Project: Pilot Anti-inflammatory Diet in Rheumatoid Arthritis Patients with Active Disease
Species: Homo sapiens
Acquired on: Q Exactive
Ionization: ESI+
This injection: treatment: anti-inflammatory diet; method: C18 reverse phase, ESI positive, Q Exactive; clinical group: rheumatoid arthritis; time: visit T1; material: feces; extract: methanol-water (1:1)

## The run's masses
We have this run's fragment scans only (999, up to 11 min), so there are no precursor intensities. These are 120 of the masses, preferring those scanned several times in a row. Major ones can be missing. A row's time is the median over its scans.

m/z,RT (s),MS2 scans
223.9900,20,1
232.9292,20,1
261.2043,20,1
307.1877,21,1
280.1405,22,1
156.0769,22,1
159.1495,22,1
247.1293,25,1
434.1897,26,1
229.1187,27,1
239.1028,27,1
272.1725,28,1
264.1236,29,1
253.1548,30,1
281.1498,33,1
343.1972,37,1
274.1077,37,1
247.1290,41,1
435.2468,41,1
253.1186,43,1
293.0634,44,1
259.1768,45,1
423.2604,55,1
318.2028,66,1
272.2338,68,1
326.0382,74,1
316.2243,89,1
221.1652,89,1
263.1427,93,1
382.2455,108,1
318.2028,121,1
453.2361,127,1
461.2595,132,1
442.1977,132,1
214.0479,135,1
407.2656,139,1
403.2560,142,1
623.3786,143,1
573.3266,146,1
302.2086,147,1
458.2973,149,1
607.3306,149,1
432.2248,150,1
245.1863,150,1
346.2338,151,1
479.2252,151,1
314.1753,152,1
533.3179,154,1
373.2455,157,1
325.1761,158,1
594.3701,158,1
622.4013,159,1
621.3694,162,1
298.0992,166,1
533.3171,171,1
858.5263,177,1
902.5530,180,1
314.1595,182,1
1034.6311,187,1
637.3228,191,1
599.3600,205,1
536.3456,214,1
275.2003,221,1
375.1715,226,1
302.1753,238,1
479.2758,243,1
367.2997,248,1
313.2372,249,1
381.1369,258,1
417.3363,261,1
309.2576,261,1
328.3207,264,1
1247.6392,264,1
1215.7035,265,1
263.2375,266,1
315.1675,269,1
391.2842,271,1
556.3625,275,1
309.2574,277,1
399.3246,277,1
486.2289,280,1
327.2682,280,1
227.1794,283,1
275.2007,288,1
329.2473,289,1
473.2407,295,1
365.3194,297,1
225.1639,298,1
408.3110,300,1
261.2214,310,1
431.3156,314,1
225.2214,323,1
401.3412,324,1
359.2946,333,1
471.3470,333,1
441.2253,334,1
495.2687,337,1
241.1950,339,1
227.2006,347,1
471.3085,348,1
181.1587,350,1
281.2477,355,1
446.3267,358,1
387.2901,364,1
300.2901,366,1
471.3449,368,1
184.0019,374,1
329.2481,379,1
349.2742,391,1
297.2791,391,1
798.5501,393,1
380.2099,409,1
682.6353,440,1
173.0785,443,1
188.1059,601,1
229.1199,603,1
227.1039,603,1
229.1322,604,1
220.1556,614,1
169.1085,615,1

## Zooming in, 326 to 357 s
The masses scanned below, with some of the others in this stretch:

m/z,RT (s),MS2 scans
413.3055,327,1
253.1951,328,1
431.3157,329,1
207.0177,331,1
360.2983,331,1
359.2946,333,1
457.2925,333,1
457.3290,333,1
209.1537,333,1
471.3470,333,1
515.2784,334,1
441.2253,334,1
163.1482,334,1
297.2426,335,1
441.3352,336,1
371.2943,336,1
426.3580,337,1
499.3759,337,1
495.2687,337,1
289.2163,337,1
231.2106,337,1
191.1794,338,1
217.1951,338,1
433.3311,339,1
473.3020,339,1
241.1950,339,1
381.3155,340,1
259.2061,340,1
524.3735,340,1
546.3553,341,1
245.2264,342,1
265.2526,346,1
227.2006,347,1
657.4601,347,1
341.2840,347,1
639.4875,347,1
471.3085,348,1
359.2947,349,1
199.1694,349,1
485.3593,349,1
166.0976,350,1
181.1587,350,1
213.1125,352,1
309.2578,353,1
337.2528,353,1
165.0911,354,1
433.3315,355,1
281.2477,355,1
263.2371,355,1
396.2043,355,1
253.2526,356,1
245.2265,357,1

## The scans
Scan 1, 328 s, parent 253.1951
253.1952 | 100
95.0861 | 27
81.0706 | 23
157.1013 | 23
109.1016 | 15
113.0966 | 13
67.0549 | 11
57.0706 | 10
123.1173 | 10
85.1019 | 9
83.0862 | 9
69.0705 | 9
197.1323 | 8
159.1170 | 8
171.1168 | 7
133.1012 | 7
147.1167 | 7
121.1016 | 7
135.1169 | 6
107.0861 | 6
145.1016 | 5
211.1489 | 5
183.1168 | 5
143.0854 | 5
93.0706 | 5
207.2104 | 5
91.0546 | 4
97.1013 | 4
C19H25+; most likely C19H28O2 as [M+H-2H2O]+. No structure assigned. Confidence 0.72.
Peak assignments:
- 253.1952 = C19H25+ (precursor)
- 211.1489 = C16H19+ (C3H6 lost)
- 197.1323 = C15H17+ (C4H8 lost)
- 183.1168 = C14H15+ (C5H10 lost)
- 171.1168 = C13H15+ (C6H10 lost)
- 159.1170 = C12H15+ (C7H10 lost)
- 157.1013 = C12H13+ (C7H12 lost)
- 147.1167 = C11H15+
- 145.1016 = C11H13+
- 143.0854 = C11H11+
- 135.1169 = C10H15+
- 133.1012 = C10H13+
- 123.1173 = C9H15+
- 121.1016 = C9H13+
- 109.1016 = C8H13+
- 107.0861 = C8H11+
- 97.1013 = C7H13+
- 95.0861 = C7H11+
- 93.0706 = C7H9+
- 91.0546 = C7H7+
- 85.1019 = C6H13+
- 83.0862 = C6H11+
- 81.0706 = C6H9+
- 69.0705 = C5H9+
- 67.0549 = C5H7+
- 57.0706 = C4H9+
Chance of each structure for C19H28O2 [M+H-2H2O]+:
- CC12C=CCC1C1C(O)C=C3CC(O)CCC3(C)C1CC2 (in silico), p=7%
- CC12CCC(O)CC1=CC=C1C2CCC2(C)C(O)CCC12, p=6%
- CC12CCC=CC1=CC(O)C1C2CCC2(C)C(O)CCC12 (in silico), p=3%
- none of these, p=84%

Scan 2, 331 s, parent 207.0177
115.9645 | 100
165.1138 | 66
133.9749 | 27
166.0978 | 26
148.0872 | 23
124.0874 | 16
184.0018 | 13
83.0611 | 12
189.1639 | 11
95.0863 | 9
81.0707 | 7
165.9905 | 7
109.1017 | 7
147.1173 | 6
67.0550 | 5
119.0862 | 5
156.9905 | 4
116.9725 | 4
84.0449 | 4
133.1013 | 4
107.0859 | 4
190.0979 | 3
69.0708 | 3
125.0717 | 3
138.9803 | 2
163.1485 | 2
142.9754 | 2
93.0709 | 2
Small ions: 83.0611 C4H7N2+.

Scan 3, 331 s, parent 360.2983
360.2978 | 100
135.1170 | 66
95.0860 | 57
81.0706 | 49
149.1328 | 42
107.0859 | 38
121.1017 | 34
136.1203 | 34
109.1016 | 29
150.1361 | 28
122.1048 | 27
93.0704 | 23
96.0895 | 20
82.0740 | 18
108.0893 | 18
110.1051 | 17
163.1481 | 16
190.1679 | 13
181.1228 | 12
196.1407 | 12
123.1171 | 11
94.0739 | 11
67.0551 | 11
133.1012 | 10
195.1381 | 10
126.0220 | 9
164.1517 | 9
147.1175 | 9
[M+H-H2O]+ of C24H40O3; best candidate, uncertain: Lithocholic acid, CC(CCC(=O)O)C1CCC2C3CCC4CC(O)CCC4(C)C3CCC12C. The selected precursor is its M+1 isotope peak. Confidence 0.57.

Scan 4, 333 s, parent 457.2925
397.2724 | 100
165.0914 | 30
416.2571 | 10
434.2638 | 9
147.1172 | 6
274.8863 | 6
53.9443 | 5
C26H42NaO5+; most likely C26H42O5 as [M+Na]+. No structure assigned. Confidence 0.86.
Peak assignments:
- 397.2724 = C24H38NaO3+ (C2H4O2 lost)
- 165.0914 = C10H13O2+
- 147.1172 = C11H15+

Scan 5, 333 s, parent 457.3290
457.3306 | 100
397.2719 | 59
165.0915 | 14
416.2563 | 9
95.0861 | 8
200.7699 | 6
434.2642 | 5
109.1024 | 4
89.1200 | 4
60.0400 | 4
Tentative composition C27H46NaO4+. Confidence 0.72.
Peak assignments:
- 457.3306 = C27H46NaO4+ (precursor)
- 397.2719 = C24H38NaO3+ (C3H8O lost)
- 165.0915 = C10H13O2+
- 109.1024 = C8H13+
- 95.0861 = C7H11+
Chance of each structure for C27H46O4 [M+Na]+:
- CCCCC1(C(O)C=CC2CCC(=O)C2CCCCC(C)(C)CC(=O)OCC)CCC1, p=11%
- CC(C)CCCC(C)C1CCC(C2CC3OC34CC(O)CCC4(C)C2=O)C1(C)CCO, p=3%
- none of these, p=86%

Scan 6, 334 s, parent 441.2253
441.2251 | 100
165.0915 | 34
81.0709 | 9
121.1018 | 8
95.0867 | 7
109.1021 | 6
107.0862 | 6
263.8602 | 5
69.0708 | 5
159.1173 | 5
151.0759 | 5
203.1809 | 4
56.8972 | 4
Tentative composition C24H34NaO6+. Confidence 0.66.
Peak assignments:
- 441.2251 = C24H34NaO6+ (precursor)
- 203.1809 = C15H23+
- 165.0915 = C10H13O2+
- 159.1173 = C12H15+
- 151.0759 = C9H11O2+
- 121.1018 = C9H13+
- 109.1021 = C8H13+
- 107.0862 = C8H11+
- 95.0867 = C7H11+
- 81.0709 = C6H9+
- 69.0708 = C5H9+

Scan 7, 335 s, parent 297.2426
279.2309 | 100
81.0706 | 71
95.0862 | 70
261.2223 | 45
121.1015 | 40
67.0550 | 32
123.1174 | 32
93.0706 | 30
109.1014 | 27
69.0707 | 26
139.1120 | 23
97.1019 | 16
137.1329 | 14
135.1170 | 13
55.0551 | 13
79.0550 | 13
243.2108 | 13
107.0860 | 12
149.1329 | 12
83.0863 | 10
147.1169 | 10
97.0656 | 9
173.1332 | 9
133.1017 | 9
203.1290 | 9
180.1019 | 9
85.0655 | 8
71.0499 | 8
Composition C18H33O3+; not identified further. Confidence 1.00.
Peak assignments:
- 261.2223 = C18H29O+ (2 H2O lost)
- 243.2108 = C18H27+ (3 H2O lost)
- 149.1329 = C11H17+
- 147.1169 = C11H15+
- 139.1120 = C9H15O+
- 137.1329 = C10H17+
- 135.1170 = C10H15+
- 133.1017 = C10H13+
- 123.1174 = C9H15+
- 121.1015 = C9H13+
- 109.1014 = C8H13+
- 107.0860 = C8H11+
- 97.1019 = C7H13+
- 97.0656 = C6H9O+
- 95.0862 = C7H11+
- 93.0706 = C7H9+
- 85.0655 = C5H9O+
- 83.0863 = C6H11+
- 81.0706 = C6H9+
- 79.0550 = C6H7+
- 71.0499 = C4H7O+
- 69.0707 = C5H9+
- 67.0550 = C5H7+
- 55.0551 = C4H7+

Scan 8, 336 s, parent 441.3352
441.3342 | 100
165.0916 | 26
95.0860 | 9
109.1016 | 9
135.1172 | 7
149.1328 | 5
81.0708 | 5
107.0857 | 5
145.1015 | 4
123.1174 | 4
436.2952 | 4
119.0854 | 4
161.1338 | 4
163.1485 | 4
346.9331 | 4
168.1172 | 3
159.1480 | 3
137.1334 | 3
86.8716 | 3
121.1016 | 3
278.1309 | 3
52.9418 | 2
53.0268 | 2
Small ions: 163.1485 C12H19+, 149.1328 C11H17+, 145.1015 C11H13+, 137.1334 C10H17+, 135.1172 C10H15+, 123.1174 C9H15+, 121.1016 C9H13+, 119.0854 C9H11+, 109.1016 C8H13+, 107.0857 C8H11+, 95.0860 C7H11+. Ranked ion formulas (unconfirmed): C29H45O3+ 0.13.

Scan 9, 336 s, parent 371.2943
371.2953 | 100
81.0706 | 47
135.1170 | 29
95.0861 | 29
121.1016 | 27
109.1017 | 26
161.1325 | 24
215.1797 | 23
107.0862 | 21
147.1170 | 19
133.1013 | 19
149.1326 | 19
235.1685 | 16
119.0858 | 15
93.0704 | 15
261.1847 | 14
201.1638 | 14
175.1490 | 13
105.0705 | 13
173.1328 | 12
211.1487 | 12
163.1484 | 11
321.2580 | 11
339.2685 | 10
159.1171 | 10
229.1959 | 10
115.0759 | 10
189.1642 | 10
[M+H-2H2O]+ of C25H42O4; probably Methyl Deoxycholate, COC(=O)CCC(C)C1CCC2C3CCC4CC(O)CCC4(C)C3CC(O)C12C or a near isomer. Confidence 0.84.
Peak assignments:
- 371.2953 = C25H39O2+ (precursor)
- 339.2685 = C24H35O+ (CH4O lost)
- 321.2580 = C24H33+
- 229.1959 = C17H25+
- 215.1797 = C16H23+
- 211.1487 = C16H19+
- 201.1638 = C15H21+
- 189.1642 = C14H21+
- 175.1490 = C13H19+
- 173.1328 = C13H17+
- 163.1484 = C12H19+
- 161.1325 = C12H17+
- 159.1171 = C12H15+
- 149.1326 = C11H17+
- 147.1170 = C11H15+
- 135.1170 = C10H15+
- 133.1013 = C10H13+
- 121.1016 = C9H13+
- 119.0858 = C9H11+
- 115.0759 = C6H11O2+
- 109.1017 = C8H13+
- 107.0862 = C8H11+
- 105.0705 = C8H9+
- 95.0861 = C7H11+
- 93.0704 = C7H9+
- 81.0706 = C6H9+
Chance of each structure:
- Methyl Deoxycholate, COC(=O)CCC(C)C1CCC2C3CCC4CC(O)CCC4(C)C3CC(O)C12C as [M+H-2H2O]+, p=48%
- COC(=O)CCC(C)C1CCC2C3C(O)CC4CC(O)CCC4(C)C3CCC12C as [M+H-2H2O]+, p=6%
- COC(=O)CCC(C)C1CCC2C3CCC4C=CCCC4(C)C3CC(O)C12C as [M+H-H2O]+, p=5%
- COC(=O)CCC(C)C1CCC2C3CCC4CC(O)CCC4(C)C3C(O)CC12C as [M+H-2H2O]+, p=5%
- CC(CCC(=O)O)C1(C)CCC2C3C(O)CC4CC(O)CCC4(C)C3CCC21C as [M+H-2H2O]+, p=3%
- none of these, p=33%

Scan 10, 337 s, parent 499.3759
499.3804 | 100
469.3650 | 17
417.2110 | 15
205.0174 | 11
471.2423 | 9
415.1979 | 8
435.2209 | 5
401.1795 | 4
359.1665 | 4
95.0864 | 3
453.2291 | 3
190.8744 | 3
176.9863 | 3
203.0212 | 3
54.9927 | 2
Mass differences fit CH2O to 469.3650. Small ions: 95.0864 C7H11+.

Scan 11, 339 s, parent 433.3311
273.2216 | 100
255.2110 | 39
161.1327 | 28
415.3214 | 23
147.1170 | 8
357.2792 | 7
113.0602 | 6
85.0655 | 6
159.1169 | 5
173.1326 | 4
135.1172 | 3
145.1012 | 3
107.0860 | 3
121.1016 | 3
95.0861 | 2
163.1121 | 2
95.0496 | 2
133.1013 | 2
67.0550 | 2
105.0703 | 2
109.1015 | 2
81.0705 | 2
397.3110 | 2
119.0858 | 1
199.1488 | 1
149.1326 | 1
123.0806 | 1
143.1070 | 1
[M+H]+ of C27H44O4; a weak lead is Barbourgenin, CC1C2C(CC3C4CCC5CC(O)CCC5(C)C4CCC32C)OC12CCC(CO)CO2 or something close to it. Confidence 0.51.
Peak assignments:
- 415.3214 = C27H43O3+ (H2O lost)
- 357.2792 = C24H37O2+ (C3H8O2 lost)
- 273.2216 = C19H29O+
- 255.2110 = C19H27+
- 173.1326 = C13H17+
- 161.1327 = C12H17+
- 159.1169 = C12H15+
- 147.1170 = C11H15+
- 113.0602 = C6H9O2+
- 85.0655 = C5H9O+
Chance of each structure for C27H44O4 [M+H]+:
- Barbourgenin, CC1C2C(CC3C4CCC5CC(O)CCC5(C)C4CCC32C)OC12CCC(CO)CO2, p=5%
- CC1C2C(CC3C4CCC5CC(O)CCC5(C)C4CCC32C)OC12CCC(C)(O)CO2, p=5%
- CC1COC2(OC3CC4C5CCC6CC(O)CCC6(C)C5CCC4(C)C3C2C)C(O)C1, p=4%
- CC1COC(C2(O)OC3CC4C5CCC6CC(O)CCC6(C)C5CCC4(C)C3C2C)C1, p=3%
- none of these, p=83%

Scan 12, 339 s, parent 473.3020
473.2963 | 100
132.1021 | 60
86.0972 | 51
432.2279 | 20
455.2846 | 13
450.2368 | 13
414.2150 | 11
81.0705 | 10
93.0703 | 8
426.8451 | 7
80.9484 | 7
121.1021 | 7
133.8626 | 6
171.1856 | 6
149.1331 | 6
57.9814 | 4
Small ions: 171.1856 C10H23N2+, 149.1331 C11H17+, 132.1021 C6H14NO2+, 121.1021 C9H13+, 93.0703 C7H9+, 86.0972 C5H12N+, 81.0705 C6H9+. Possible markers: 86.0972 (leucine or isoleucine immonium).

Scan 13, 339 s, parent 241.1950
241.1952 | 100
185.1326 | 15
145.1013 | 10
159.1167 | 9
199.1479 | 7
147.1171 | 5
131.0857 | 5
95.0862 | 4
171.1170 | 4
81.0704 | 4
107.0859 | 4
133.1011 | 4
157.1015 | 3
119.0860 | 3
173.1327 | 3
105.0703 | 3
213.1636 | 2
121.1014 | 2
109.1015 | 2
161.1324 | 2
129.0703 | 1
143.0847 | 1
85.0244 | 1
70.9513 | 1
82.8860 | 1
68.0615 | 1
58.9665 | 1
C18H25+; most likely C18H28O2 as [M+H-2H2O]+. No structure assigned. Confidence 0.79.
Peak assignments:
- 241.1952 = C18H25+ (precursor)
- 213.1636 = C16H21+ (C2H4 lost)
- 199.1479 = C15H19+ (C3H6 lost)
- 185.1326 = C14H17+ (C4H8 lost)
- 173.1327 = C13H17+ (C5H8 lost)
- 171.1170 = C13H15+ (C5H10 lost)
- 161.1324 = C12H17+ (C6H8 lost)
- 159.1167 = C12H15+ (C6H10 lost)
- 157.1015 = C12H13+ (C6H12 lost)
- 147.1171 = C11H15+ (C7H10 lost)
- 145.1013 = C11H13+ (C7H12 lost)
- 133.1011 = C10H13+
- 131.0857 = C10H11+
- 129.0703 = C10H9+
- 121.1014 = C9H13+
- 119.0860 = C9H11+
- 109.1015 = C8H13+
- 107.0859 = C8H11+
- 105.0703 = C8H9+
- 95.0862 = C7H11+
- 81.0704 = C6H9+
Chance of each structure:
- 19 norandrosterone, CC12CCC3C4CCC(O)CC4CCC3C1CCC2=O as [M+H-2H2O]+, p=25%
- CC1=C2CCC3C4=C(CCC3C2CC1)CC(O)CC4 as [M+H-H2O]+, p=8%
- CC12CCC3C4=C(CCCC4)CCC3C1CCC2=O as [M+H-H2O]+, p=3%
- none of these, p=64%

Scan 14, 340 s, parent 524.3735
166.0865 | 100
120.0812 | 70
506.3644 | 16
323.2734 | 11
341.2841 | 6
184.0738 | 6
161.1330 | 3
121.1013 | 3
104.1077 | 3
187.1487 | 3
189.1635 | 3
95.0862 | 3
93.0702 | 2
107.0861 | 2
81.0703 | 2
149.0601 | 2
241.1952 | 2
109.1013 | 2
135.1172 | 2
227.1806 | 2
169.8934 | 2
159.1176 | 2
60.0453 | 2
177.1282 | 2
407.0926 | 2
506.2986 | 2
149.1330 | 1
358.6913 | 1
[M+H]+ of C33H49NO4; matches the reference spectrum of CC(CCC(=O)NC(Cc1ccccc1)C(=O)O)C1CCC2C3CCC4CC(O)CCC4(C)C3CCC12C.
Peak assignments:
- 506.3644 = C33H48NO3+ (H2O lost)
- 341.2841 = C24H37O+
- 323.2734 = C24H35+
- 241.1952 = C18H25+
- 227.1806 = C17H23+
- 189.1635 = C14H21+
- 187.1487 = C14H19+
- 177.1282 = C12H17O+
- 166.0865 = C9H12NO2+ (*NC(Cc1ccccc1)C(=O)O)
- 161.1330 = C12H17+
- 159.1176 = C12H15+
- 149.1330 = C11H17+
- 149.0601 = C9H9O2+ (*C(Cc1ccccc1)C(=O)O)
- 135.1172 = C10H15+
- 121.1013 = C9H13+
- 120.0812 = C8H10N+ phenylalanine immonium
- 109.1013 = C8H13+
- 107.0861 = C8H11+
- 95.0862 = C7H11+
- 93.0702 = C7H9+ (*Cc1ccccc1)
- 81.0703 = C6H9+

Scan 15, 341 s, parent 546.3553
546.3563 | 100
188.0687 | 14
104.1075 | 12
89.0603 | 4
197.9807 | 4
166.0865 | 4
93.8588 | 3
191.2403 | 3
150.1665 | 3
Elutes with scan 14, and the two masses fit one molecule, C33H49NO4, as [M+H]+ there and [M+Na]+ here. From this scan alone: Tentative composition C26H54NNaO7P+. This scan alone may not settle the call. Confidence 0.68.
Peak assignments:
- 546.3563 = C26H54NNaO7P+ (precursor)
- 166.0865 = C9H12NO2+
- 104.1075 = C5H14NO+

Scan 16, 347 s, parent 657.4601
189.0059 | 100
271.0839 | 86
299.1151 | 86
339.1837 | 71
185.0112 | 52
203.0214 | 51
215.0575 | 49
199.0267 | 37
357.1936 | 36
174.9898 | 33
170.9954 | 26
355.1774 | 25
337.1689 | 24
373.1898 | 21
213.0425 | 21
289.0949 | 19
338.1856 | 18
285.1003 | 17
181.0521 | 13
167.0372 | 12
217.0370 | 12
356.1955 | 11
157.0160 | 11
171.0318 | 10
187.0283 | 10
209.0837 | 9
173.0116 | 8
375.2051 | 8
Ranked ion formulas (unconfirmed): C35H66N2O7P+ 0.15.

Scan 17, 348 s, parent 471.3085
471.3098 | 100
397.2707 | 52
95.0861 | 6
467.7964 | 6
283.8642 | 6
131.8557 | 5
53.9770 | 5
Tentative composition C27H44NaO5+.

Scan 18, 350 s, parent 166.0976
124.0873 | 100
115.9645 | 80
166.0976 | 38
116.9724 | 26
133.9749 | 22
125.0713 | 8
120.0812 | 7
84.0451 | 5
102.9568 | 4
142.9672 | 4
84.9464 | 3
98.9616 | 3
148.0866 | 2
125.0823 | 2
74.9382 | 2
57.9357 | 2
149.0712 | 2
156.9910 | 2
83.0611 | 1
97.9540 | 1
Composition C8H12N3O+; not identified further. This scan alone may not settle the call.

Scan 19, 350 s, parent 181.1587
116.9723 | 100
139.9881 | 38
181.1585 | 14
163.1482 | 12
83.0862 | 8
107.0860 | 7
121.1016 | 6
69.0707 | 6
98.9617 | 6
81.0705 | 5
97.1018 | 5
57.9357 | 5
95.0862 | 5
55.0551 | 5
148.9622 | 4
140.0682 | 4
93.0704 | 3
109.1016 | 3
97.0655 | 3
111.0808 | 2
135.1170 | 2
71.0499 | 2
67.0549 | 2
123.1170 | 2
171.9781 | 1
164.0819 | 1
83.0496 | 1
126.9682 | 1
Composition C12H21O+; not identified further. Some main peaks are unassigned, so the spectrum may be mixed.

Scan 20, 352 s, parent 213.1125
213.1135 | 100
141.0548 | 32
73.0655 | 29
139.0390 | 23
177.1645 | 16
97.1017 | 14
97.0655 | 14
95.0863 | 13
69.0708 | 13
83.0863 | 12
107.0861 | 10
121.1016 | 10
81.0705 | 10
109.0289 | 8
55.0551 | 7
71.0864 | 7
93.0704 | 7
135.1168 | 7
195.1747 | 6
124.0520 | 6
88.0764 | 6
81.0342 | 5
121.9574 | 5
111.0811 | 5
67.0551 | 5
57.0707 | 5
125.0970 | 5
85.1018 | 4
C11H17O4+; most likely C11H16O4 as [M+H]+. No structure assigned. Confidence 0.89.
Peak assignments:
- 213.1135 = C11H17O4+ (precursor)
- 141.0548 = C7H9O3+ (C4H8O lost)
- 139.0390 = C7H7O3+ (C4H10O lost)
- 135.1168 = C10H15+ (CH2O4 lost)
- 125.0970 = C8H13O+ (C3H4O3 lost)
- 124.0520 = C7H8O2+•
- 121.1016 = C9H13+ (C2H4O4 lost)
- 111.0811 = C7H11O+
- 109.0289 = C6H5O2+
- 107.0861 = C8H11+
- 97.1017 = C7H13+
- 97.0655 = C6H9O+
- 95.0863 = C7H11+
- 93.0704 = C7H9+
- 85.1018 = C6H13+
- 83.0863 = C6H11+
- 81.0705 = C6H9+
- 81.0342 = C5H5O+
- 73.0655 = C4H9O+
- 71.0864 = C5H11+
- 69.0708 = C5H9+
- 67.0551 = C5H7+
- 57.0707 = C4H9+
- 55.0551 = C4H7+

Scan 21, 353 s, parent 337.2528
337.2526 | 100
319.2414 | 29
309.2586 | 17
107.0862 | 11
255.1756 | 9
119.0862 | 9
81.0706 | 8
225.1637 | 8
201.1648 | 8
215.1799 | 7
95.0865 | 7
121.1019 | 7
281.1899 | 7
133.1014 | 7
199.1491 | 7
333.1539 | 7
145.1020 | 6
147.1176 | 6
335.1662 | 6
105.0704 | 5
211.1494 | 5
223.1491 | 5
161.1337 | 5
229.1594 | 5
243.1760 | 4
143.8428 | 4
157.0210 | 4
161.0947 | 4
Composition C24H33O+; not identified further. Confidence 0.91.
Peak assignments:
- 337.2526 = C24H33O+ (precursor)
- 309.2586 = C23H33+ (CO lost)
- 281.1899 = C20H25O+ (C4H8 lost)
- 255.1756 = C18H23O+ (C6H10 lost)
- 243.1760 = C17H23O+ (C7H10 lost)
- 229.1594 = C16H21O+
- 225.1637 = C17H21+
- 223.1491 = C17H19+
- 215.1799 = C16H23+
- 211.1494 = C16H19+
- 201.1648 = C15H21+
- 199.1491 = C15H19+
- 161.1337 = C12H17+
- 147.1176 = C11H15+
- 145.1020 = C11H13+
- 133.1014 = C10H13+
- 121.1019 = C9H13+
- 119.0862 = C9H11+
- 107.0862 = C8H11+
- 105.0704 = C8H9+
- 95.0865 = C7H11+
- 81.0706 = C6H9+

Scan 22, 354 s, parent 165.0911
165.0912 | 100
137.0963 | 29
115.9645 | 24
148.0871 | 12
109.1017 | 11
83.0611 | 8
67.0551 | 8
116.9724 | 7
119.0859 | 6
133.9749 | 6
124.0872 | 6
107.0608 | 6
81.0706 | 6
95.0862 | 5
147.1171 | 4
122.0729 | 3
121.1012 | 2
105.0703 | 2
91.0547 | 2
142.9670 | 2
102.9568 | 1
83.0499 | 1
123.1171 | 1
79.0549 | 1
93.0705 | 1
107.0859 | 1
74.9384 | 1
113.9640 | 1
Composition C10H13O2+; not identified further. May be an in-source fragment.

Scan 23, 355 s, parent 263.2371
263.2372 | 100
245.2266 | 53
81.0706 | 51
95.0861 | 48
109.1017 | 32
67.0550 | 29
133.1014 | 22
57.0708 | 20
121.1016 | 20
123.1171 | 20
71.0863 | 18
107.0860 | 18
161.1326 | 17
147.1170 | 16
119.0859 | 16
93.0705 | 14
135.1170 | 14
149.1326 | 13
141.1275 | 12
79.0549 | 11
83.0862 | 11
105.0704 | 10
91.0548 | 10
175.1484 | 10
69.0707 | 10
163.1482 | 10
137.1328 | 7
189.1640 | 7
Composition C18H31O+; not identified further. Confidence 1.00.
Peak assignments:
- 263.2372 = C18H31O+ (precursor)
- 245.2266 = C18H29+ (H2O lost)
- 189.1640 = C14H21+ (C4H10O lost)
- 175.1484 = C13H19+ (C5H12O lost)
- 163.1482 = C12H19+
- 161.1326 = C12H17+
- 149.1326 = C11H17+
- 147.1170 = C11H15+
- 141.1275 = C9H17O+
- 137.1328 = C10H17+
- 135.1170 = C10H15+
- 133.1014 = C10H13+
- 123.1171 = C9H15+
- 121.1016 = C9H13+
- 119.0859 = C9H11+
- 109.1017 = C8H13+
- 107.0860 = C8H11+
- 105.0704 = C8H9+
- 95.0861 = C7H11+
- 93.0705 = C7H9+
- 91.0548 = C7H7+
- 83.0862 = C6H11+
- 81.0706 = C6H9+
- 79.0549 = C6H7+
- 71.0863 = C5H11+
- 69.0707 = C5H9+
- 67.0550 = C5H7+
- 57.0708 = C4H9+

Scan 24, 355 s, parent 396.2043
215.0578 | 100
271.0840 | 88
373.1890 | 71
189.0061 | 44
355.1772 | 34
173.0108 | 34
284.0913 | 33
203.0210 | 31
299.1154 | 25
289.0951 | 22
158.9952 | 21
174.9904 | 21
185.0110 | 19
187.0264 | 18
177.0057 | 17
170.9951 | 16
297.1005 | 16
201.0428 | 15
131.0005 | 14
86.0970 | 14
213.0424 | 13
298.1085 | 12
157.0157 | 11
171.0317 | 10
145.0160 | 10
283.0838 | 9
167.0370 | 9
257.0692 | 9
Reads as metal adduct ion. Confidence 0.60.

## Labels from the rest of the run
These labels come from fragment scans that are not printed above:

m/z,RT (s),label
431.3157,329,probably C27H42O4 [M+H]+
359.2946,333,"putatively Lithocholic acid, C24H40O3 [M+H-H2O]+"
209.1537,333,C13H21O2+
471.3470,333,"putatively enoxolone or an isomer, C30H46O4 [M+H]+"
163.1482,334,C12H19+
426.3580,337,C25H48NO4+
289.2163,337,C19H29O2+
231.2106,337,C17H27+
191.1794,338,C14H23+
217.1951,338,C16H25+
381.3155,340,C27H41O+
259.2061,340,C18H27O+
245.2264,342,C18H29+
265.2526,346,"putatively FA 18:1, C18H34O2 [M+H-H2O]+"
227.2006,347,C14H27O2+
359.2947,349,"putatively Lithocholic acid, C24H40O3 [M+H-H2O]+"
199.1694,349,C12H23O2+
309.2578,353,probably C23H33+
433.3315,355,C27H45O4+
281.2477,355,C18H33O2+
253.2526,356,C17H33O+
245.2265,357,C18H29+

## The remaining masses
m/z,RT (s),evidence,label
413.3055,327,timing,probably [M+H-H2O]+ of the molecule that gives 431.3157 (C27H42O4)
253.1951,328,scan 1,probably C19H28O2 [M+H-2H2O]+
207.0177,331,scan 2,unknown
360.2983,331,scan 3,perhaps an isotope peak of C24H39O2+
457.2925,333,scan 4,probably C26H42O5 [M+Na]+
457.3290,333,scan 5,tentatively C27H46NaO4+
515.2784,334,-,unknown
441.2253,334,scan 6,tentatively C24H34NaO6+
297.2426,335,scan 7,C18H33O3+
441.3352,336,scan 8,unknown
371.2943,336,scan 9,"likely Methyl Deoxycholate or an isomer, C25H42O4 [M+H-2H2O]+"
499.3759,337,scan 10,unknown
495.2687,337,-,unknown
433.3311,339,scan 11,"tentatively Barbourgenin or an isomer, C27H44O4 [M+H]+"
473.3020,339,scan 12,unknown
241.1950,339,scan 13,probably C18H28O2 [M+H-2H2O]+
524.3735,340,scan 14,"putatively CC(CCC(=O)NC(Cc1ccccc1)C(=O)O)C1CCC2C3CCC4CC(O)CCC4(C)C3CCC12C, C33H49NO4 [M+H]+"
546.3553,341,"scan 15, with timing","tentatively C26H54NNaO7P+, though it may just be [M+Na]+ of the molecule that gives 524.3735 (C33H49NO4)"
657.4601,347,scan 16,unknown
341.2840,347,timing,probably [M+H-2H2O]+ of the molecule that gives 359.2947 (putatively Lithocholic acid)
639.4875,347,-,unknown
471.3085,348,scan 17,tentatively C27H44NaO5+
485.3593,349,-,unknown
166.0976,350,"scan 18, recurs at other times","probably C8H12N3O+ (perhaps background, or a peak's tail)"
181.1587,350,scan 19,probably C12H21O+ (the spectrum may be mixed)
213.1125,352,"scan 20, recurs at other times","probably C11H16O4 [M+H]+ (perhaps background, or a peak's tail)"
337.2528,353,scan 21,C24H33O+
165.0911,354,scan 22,probably C10H13O2+
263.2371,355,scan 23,C18H31O+
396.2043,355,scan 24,probably a metal adduct ion

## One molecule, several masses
- At 329 s, 2 masses probably come from one molecule, C27H42O4: 431.3157 [M+H]+ and 413.3055 [M+H-H2O]+.
- At 349 s, 2 masses probably come from one molecule, putatively Lithocholic acid (C24H40O3): 359.2947 [M+H-H2O]+ and 341.2840 [M+H-2H2O]+.